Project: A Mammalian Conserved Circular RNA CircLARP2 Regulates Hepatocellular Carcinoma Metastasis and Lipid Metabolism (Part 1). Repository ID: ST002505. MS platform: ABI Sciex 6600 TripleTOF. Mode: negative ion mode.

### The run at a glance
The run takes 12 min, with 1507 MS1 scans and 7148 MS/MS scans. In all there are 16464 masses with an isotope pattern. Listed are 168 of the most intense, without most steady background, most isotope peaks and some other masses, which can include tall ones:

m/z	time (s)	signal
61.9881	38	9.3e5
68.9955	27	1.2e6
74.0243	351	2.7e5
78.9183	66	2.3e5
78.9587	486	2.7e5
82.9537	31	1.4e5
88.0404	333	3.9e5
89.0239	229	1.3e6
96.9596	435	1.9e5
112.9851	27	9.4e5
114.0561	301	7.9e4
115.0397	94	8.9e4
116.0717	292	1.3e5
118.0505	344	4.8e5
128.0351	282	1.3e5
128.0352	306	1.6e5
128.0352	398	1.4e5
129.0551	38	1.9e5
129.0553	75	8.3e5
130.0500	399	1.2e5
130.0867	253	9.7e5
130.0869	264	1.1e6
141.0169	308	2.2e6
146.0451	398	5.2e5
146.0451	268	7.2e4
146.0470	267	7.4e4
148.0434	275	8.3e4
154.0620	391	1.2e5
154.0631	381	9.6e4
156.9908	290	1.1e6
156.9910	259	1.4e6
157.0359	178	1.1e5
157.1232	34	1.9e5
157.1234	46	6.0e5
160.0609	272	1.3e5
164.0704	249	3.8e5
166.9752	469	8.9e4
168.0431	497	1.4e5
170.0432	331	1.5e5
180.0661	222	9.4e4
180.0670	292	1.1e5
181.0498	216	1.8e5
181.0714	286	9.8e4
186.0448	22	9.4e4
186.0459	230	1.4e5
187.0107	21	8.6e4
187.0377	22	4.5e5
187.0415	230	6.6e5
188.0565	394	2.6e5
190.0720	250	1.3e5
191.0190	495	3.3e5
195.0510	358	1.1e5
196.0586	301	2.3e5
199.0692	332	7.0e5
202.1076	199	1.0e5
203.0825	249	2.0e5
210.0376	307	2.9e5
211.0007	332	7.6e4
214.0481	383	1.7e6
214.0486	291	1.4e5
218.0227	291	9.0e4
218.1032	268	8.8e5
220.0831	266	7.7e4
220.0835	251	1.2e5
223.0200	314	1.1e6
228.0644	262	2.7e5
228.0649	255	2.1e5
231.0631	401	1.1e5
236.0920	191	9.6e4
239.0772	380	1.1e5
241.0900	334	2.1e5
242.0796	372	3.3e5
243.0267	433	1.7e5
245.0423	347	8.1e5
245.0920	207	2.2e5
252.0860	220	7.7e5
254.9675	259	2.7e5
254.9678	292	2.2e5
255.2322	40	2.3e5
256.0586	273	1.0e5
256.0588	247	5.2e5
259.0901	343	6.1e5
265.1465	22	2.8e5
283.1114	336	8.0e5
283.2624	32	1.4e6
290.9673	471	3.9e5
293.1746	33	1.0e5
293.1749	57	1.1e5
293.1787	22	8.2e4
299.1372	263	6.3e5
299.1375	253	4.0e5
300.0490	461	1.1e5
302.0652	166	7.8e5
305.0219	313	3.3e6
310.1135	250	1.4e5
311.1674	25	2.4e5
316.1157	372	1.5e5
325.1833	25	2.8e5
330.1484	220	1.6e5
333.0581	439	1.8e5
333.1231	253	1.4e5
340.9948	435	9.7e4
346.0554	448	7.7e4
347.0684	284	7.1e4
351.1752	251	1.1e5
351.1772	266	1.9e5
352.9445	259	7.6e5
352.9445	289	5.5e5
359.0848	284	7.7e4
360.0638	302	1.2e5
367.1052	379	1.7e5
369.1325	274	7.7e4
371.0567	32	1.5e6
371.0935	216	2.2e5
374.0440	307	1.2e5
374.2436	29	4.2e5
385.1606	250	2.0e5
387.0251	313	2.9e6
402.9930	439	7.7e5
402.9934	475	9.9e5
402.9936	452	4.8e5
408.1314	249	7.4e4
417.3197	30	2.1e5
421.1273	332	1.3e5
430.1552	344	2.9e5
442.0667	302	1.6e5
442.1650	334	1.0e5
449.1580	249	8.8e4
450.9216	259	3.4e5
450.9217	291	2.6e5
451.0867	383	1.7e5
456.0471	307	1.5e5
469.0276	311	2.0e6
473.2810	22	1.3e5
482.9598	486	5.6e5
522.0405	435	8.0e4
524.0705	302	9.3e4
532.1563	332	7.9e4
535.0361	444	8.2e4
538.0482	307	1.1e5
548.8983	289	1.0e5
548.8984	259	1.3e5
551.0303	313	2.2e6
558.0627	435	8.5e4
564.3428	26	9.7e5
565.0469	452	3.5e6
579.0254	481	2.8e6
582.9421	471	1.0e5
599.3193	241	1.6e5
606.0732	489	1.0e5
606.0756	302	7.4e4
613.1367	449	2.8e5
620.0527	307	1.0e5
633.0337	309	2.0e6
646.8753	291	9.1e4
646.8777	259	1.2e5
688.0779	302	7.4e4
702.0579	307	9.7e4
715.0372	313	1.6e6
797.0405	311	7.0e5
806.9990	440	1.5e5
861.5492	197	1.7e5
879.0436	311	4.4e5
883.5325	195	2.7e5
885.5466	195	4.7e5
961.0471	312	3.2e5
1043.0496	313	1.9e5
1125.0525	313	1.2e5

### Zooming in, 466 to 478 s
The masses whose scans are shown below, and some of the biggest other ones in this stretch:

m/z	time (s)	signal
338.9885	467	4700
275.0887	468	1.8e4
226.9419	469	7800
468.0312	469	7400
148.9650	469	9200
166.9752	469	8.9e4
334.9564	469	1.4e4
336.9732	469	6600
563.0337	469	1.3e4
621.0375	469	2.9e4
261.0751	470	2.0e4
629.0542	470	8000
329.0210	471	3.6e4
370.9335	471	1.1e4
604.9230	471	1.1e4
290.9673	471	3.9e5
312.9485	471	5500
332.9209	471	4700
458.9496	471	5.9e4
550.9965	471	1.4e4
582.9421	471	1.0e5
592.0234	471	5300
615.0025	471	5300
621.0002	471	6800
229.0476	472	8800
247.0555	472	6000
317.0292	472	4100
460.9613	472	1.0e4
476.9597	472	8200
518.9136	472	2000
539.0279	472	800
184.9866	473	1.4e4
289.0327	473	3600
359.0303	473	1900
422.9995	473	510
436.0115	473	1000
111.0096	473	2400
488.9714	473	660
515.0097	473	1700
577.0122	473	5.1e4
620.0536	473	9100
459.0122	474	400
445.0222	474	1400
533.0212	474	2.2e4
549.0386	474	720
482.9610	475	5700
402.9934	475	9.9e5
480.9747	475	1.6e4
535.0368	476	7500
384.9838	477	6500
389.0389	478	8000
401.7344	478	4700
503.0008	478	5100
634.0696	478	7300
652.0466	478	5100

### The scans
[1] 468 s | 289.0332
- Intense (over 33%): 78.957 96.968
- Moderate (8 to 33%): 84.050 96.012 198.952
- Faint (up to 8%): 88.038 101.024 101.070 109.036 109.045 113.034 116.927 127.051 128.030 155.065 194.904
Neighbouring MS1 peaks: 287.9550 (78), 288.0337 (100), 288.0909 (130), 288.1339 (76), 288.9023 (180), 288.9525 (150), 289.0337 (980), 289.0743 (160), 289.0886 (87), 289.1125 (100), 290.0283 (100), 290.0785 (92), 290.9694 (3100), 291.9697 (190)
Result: Composition C7H14O10P-; not identified further. A better scan would help confirm this. Estimated probability 0.98.

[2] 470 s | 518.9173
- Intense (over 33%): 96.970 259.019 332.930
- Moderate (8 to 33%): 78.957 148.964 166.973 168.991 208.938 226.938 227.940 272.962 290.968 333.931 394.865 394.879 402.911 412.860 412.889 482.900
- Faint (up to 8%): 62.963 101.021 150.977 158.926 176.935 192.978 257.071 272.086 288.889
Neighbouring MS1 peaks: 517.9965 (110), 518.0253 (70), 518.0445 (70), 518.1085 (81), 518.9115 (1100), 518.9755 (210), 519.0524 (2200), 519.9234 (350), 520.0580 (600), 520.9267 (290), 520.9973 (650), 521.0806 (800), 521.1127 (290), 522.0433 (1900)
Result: Reads as inorganic or metal-containing ion. Estimated probability 0.65.

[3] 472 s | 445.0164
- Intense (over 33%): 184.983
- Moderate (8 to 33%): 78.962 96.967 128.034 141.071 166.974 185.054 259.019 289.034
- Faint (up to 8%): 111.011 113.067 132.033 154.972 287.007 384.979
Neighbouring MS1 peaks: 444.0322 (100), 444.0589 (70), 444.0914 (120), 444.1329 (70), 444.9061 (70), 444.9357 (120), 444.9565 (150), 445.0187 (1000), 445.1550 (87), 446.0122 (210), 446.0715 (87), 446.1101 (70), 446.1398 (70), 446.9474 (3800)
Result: Reads as inorganic or metal-containing ion. Estimated probability 0.80.

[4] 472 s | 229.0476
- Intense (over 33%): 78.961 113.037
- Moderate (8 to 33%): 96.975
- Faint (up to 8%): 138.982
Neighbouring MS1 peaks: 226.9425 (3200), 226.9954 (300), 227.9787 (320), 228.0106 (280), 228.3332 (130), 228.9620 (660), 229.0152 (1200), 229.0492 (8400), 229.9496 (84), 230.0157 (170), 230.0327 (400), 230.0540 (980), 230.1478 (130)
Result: Tentative composition C8H9N2O6-. Possibly formed in the source. Some main peaks are unassigned, so the spectrum may be mixed.

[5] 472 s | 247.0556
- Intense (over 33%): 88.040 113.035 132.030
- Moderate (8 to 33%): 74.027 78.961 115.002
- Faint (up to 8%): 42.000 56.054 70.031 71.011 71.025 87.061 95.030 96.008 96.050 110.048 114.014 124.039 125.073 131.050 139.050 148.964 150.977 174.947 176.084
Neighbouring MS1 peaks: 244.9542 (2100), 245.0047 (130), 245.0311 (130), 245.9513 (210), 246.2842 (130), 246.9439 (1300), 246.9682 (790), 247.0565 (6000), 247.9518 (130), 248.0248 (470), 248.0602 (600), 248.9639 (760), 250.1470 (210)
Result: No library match. No confident formula. Small ions: 115.002 C4H3O4-, 88.040 C3H6NO2-, 70.031 C3H4NO-.

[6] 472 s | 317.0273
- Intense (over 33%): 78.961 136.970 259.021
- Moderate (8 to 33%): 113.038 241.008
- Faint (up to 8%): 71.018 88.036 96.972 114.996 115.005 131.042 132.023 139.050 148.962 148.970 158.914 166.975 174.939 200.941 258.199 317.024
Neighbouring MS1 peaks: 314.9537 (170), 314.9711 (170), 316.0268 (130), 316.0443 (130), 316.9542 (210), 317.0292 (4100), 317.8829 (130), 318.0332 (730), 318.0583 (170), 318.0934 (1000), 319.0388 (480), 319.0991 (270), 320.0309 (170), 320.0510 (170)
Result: Likely formula C8H15O11P ([M-H]-, ion C8H14O11P-). Some main peaks are unassigned, so the spectrum may be mixed.

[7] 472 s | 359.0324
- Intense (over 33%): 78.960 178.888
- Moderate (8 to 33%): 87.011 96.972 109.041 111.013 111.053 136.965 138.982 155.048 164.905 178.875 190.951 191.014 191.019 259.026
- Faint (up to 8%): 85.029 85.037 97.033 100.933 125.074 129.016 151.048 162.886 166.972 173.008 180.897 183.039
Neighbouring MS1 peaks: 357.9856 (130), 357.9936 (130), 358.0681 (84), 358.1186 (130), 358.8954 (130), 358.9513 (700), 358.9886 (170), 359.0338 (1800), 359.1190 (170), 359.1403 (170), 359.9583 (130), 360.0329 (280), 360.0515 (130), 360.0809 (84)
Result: Reads as inorganic or metal-containing ion. A better scan would help confirm this. Estimated probability 0.78.

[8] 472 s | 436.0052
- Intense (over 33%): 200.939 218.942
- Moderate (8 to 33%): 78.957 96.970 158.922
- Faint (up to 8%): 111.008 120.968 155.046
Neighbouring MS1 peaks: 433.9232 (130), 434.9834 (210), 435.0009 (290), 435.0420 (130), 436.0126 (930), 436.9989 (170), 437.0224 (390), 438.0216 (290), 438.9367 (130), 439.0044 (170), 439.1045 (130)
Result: Reads as inorganic or metal-containing ion. Estimated probability 0.80.

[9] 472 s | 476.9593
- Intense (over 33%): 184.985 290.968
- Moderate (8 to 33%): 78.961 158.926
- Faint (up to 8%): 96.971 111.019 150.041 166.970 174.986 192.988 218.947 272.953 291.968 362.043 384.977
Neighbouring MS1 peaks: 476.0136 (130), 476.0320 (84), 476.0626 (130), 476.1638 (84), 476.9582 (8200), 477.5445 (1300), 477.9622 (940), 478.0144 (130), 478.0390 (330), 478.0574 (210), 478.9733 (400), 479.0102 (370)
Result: Reads as inorganic or metal-containing ion. Estimated probability 0.80.

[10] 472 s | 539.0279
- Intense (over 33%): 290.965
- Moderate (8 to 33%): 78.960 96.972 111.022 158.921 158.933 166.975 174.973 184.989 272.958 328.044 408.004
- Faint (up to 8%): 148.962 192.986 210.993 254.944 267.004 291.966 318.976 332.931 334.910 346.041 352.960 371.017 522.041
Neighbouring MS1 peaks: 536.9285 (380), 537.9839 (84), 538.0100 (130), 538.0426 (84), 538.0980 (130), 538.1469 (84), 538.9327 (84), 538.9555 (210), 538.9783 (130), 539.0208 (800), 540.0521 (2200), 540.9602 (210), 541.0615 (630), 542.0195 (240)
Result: Reads as inorganic or metal-containing ion. Estimated probability 0.65.

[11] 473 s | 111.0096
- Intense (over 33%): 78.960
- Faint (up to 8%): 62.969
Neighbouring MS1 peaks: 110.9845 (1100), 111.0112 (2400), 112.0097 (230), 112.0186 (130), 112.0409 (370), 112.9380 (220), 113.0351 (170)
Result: Likely formula C5H4O3 ([M-H]-, ion C5H3O3-). Some main peaks are unassigned, so the spectrum may be mixed.

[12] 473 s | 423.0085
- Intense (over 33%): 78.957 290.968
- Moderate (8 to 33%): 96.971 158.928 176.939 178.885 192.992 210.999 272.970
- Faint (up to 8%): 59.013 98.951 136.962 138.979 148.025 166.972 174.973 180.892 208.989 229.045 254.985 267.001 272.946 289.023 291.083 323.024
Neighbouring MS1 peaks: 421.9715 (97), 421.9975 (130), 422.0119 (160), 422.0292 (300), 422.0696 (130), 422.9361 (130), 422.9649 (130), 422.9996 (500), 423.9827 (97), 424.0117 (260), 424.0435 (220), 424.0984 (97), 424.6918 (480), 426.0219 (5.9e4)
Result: Reads as inorganic or metal-containing ion. Estimated probability 0.65.

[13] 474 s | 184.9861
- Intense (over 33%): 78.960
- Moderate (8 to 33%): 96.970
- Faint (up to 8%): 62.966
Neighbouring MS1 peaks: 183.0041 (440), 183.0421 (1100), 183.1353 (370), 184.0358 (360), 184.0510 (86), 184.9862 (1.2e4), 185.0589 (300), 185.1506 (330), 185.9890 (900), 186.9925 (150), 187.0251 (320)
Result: Likely formula C3H7O7P ([M-H]-, ion C3H6O7P-). Estimated probability 0.99.

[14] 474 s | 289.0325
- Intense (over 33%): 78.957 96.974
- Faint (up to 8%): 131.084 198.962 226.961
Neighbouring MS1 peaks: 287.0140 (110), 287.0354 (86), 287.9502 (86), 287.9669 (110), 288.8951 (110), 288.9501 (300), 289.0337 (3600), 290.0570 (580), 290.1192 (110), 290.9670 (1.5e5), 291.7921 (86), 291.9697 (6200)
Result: Composition C7H14O10P-; not identified further. A better scan would help confirm this. Some main peaks are unassigned, so the spectrum may be mixed.

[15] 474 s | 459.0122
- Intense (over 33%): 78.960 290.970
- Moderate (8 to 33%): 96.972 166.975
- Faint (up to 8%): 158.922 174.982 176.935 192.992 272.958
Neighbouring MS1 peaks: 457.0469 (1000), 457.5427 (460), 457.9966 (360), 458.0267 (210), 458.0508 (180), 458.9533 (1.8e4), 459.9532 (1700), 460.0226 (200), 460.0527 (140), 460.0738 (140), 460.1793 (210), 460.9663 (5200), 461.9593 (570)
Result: Reads as inorganic or metal-containing ion. Estimated probability 0.65.

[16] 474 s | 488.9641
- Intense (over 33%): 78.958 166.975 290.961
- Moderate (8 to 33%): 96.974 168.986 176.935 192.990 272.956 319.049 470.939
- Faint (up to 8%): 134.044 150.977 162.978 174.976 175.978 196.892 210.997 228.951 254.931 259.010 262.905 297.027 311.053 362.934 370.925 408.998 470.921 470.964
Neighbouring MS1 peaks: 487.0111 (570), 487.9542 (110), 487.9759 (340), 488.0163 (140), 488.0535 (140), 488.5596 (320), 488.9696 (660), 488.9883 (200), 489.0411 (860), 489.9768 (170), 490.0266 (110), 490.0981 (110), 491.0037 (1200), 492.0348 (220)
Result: Reads as inorganic or metal-containing ion. Estimated probability 0.65.

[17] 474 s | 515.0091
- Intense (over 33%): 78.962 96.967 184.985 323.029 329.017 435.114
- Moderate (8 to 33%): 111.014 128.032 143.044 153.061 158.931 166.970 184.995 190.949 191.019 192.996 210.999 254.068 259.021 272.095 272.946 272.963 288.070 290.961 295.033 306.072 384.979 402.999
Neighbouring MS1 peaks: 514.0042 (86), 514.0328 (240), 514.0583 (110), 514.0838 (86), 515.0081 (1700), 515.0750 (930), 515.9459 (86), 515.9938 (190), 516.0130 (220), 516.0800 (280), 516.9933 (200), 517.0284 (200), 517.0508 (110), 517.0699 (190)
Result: Composition C14H17N2O15P2-; not identified further. Another ion of the same compound would help confirm this. Estimated probability 0.90.

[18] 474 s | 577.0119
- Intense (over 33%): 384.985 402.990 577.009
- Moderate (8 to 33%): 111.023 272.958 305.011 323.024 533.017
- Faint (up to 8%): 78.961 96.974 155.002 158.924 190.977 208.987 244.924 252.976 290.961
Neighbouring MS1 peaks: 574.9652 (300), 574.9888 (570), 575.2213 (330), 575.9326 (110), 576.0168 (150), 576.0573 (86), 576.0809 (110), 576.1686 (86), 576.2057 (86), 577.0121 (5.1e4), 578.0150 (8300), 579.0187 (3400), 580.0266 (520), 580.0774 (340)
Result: Likely formula C15H20N2O18P2 ([M-H]-, ion C15H19N2O18P2-). Estimated probability 0.99. Likely class: Pyrimidine nucleotides.
Chance of each structure for C15H20N2O18P2 [M-H]-: O=C(O)C1OC(OP(=O)(O)OP(=O)(O)OCC2OC(n3ccc(=O)[nH]c3=O)C(O)C2O)C(O)C(O)C1=O (in silico), p=0.15; none of these, p=0.85

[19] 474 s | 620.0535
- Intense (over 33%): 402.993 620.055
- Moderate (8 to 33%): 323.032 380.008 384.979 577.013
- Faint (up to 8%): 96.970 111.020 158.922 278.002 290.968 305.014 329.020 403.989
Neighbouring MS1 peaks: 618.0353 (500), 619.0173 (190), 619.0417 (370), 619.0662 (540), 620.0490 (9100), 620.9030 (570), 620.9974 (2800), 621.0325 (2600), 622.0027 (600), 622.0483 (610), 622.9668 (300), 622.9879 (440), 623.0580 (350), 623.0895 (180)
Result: Tentatively CC(=O)NC1C(OP(=O)(O)OP(=O)(O)OCC2OC(n3ccc(=O)[nH]c3=O)C(O)C2O)OC(C(=O)O)C(O)C1O (C17H25N3O18P2, [M-H]-). Estimated probability 0.63.
Chance of each structure for C17H25N3O18P2 [M-H]-: CC(=O)NC1C(OP(=O)(O)OP(=O)(O)OCC2OC(n3ccc(=O)[nH]c3=O)C(O)C2O)OC(C(=O)O)C(O)C1O, p=0.63; CC(=O)NC1C(O)OC(C(=O)OP(=O)(O)OP(=O)(O)OCC2OC(n3ccc(=O)[nH]c3=O)C(O)C2O)C(O)C1O, p=0.07; COP(=O)(OC1OC(n2ccc(=O)[nH]c2=O)C(O)C1O)OP(=O)(O)OC(=O)C1OC(O)C(NC(C)=O)C(O)C1O, p=0.04; none of these, p=0.26

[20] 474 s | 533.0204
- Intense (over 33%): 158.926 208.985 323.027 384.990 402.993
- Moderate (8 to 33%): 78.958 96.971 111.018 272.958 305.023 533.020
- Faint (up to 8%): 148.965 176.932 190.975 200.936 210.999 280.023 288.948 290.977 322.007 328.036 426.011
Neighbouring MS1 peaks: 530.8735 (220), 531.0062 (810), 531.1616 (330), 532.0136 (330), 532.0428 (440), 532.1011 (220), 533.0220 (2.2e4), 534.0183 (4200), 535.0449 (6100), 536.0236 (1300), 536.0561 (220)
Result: Comes out with scan 18, which has this ion among its fragments, so it may be a piece broken off in the ion source. Going by this scan only: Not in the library, but it fragments like UDP-beta-L-rhamnose (CC1OC(OP(=O)(O)OP(=O)(O)OCC2OC(n3ccc(=O)[nH]c3=O)C(O)C2O)C(O)C(O)C1O) offset by -16.0313 = -CH4. 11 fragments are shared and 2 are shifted. Ion C14H19N2O16P2-, neutral C14H20N2O16P2. The formula is firmer than the structure.

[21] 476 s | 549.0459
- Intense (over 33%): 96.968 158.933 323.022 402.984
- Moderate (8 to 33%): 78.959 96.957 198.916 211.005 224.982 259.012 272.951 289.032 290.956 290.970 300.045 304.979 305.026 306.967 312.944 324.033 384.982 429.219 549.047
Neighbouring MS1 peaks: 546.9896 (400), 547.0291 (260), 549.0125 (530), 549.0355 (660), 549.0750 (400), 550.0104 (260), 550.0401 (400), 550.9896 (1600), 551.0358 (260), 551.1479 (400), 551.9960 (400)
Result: Reads as inorganic or metal-containing ion. Estimated probability 0.65.

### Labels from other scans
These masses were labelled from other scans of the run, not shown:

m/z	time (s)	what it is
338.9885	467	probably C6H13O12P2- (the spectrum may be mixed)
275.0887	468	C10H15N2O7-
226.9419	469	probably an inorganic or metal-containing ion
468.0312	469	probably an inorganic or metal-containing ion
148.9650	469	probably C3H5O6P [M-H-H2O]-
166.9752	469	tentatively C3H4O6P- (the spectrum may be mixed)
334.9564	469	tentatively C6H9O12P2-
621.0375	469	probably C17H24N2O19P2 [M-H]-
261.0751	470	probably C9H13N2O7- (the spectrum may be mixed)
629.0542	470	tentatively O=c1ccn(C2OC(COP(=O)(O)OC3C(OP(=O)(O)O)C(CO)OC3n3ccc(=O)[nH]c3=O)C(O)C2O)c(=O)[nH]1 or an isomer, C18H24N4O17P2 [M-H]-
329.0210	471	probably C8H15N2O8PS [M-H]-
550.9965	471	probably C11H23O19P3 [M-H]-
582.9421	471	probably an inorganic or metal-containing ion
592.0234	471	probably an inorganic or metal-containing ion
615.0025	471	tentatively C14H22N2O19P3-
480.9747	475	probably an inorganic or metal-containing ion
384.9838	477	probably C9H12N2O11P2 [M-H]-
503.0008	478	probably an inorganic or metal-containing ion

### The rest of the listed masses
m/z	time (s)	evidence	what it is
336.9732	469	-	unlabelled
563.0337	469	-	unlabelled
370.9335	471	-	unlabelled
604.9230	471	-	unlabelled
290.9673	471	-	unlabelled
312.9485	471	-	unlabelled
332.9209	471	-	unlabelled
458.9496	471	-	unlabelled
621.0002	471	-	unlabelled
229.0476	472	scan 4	tentatively C8H9N2O6- (the spectrum may be mixed)
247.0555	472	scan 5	unlabelled
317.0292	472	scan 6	probably C8H15O11P [M-H]- (the spectrum may be mixed)
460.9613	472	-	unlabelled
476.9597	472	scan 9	probably an inorganic or metal-containing ion
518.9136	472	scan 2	probably an inorganic or metal-containing ion
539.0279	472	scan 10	probably an inorganic or metal-containing ion
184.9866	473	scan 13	probably C3H7O7P [M-H]-
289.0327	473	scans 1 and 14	probably C7H14O10P-
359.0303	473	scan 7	probably an inorganic or metal-containing ion
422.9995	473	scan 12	probably an inorganic or metal-containing ion
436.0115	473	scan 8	probably an inorganic or metal-containing ion
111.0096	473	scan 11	probably C5H4O3 [M-H]- (the spectrum may be mixed)
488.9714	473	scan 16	probably an inorganic or metal-containing ion
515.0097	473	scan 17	probably C14H17N2O15P2-
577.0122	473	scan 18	probably C15H20N2O18P2 [M-H]-
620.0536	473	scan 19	tentatively CC(=O)NC1C(OP(=O)(O)OP(=O)(O)OCC2OC(n3ccc(=O)[nH]c3=O)C(O)C2O)OC(C(=O)O)C(O)C1O, C17H25N3O18P2 [M-H]-
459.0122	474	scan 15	probably an inorganic or metal-containing ion
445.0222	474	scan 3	probably an inorganic or metal-containing ion
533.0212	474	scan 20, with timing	C14H19N2O16P2-, probably an in-source fragment of the molecule that gives 577.0122 (C15H20N2O18P2)
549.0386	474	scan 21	probably an inorganic or metal-containing ion
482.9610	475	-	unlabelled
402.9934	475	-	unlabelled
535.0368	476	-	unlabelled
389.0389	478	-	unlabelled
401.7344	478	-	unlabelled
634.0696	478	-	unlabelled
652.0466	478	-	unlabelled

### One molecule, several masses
- At 473 s, 2 masses probably come from one molecule, C15H20N2O18P2: 577.0122 [M-H]- and 533.0212 fragment.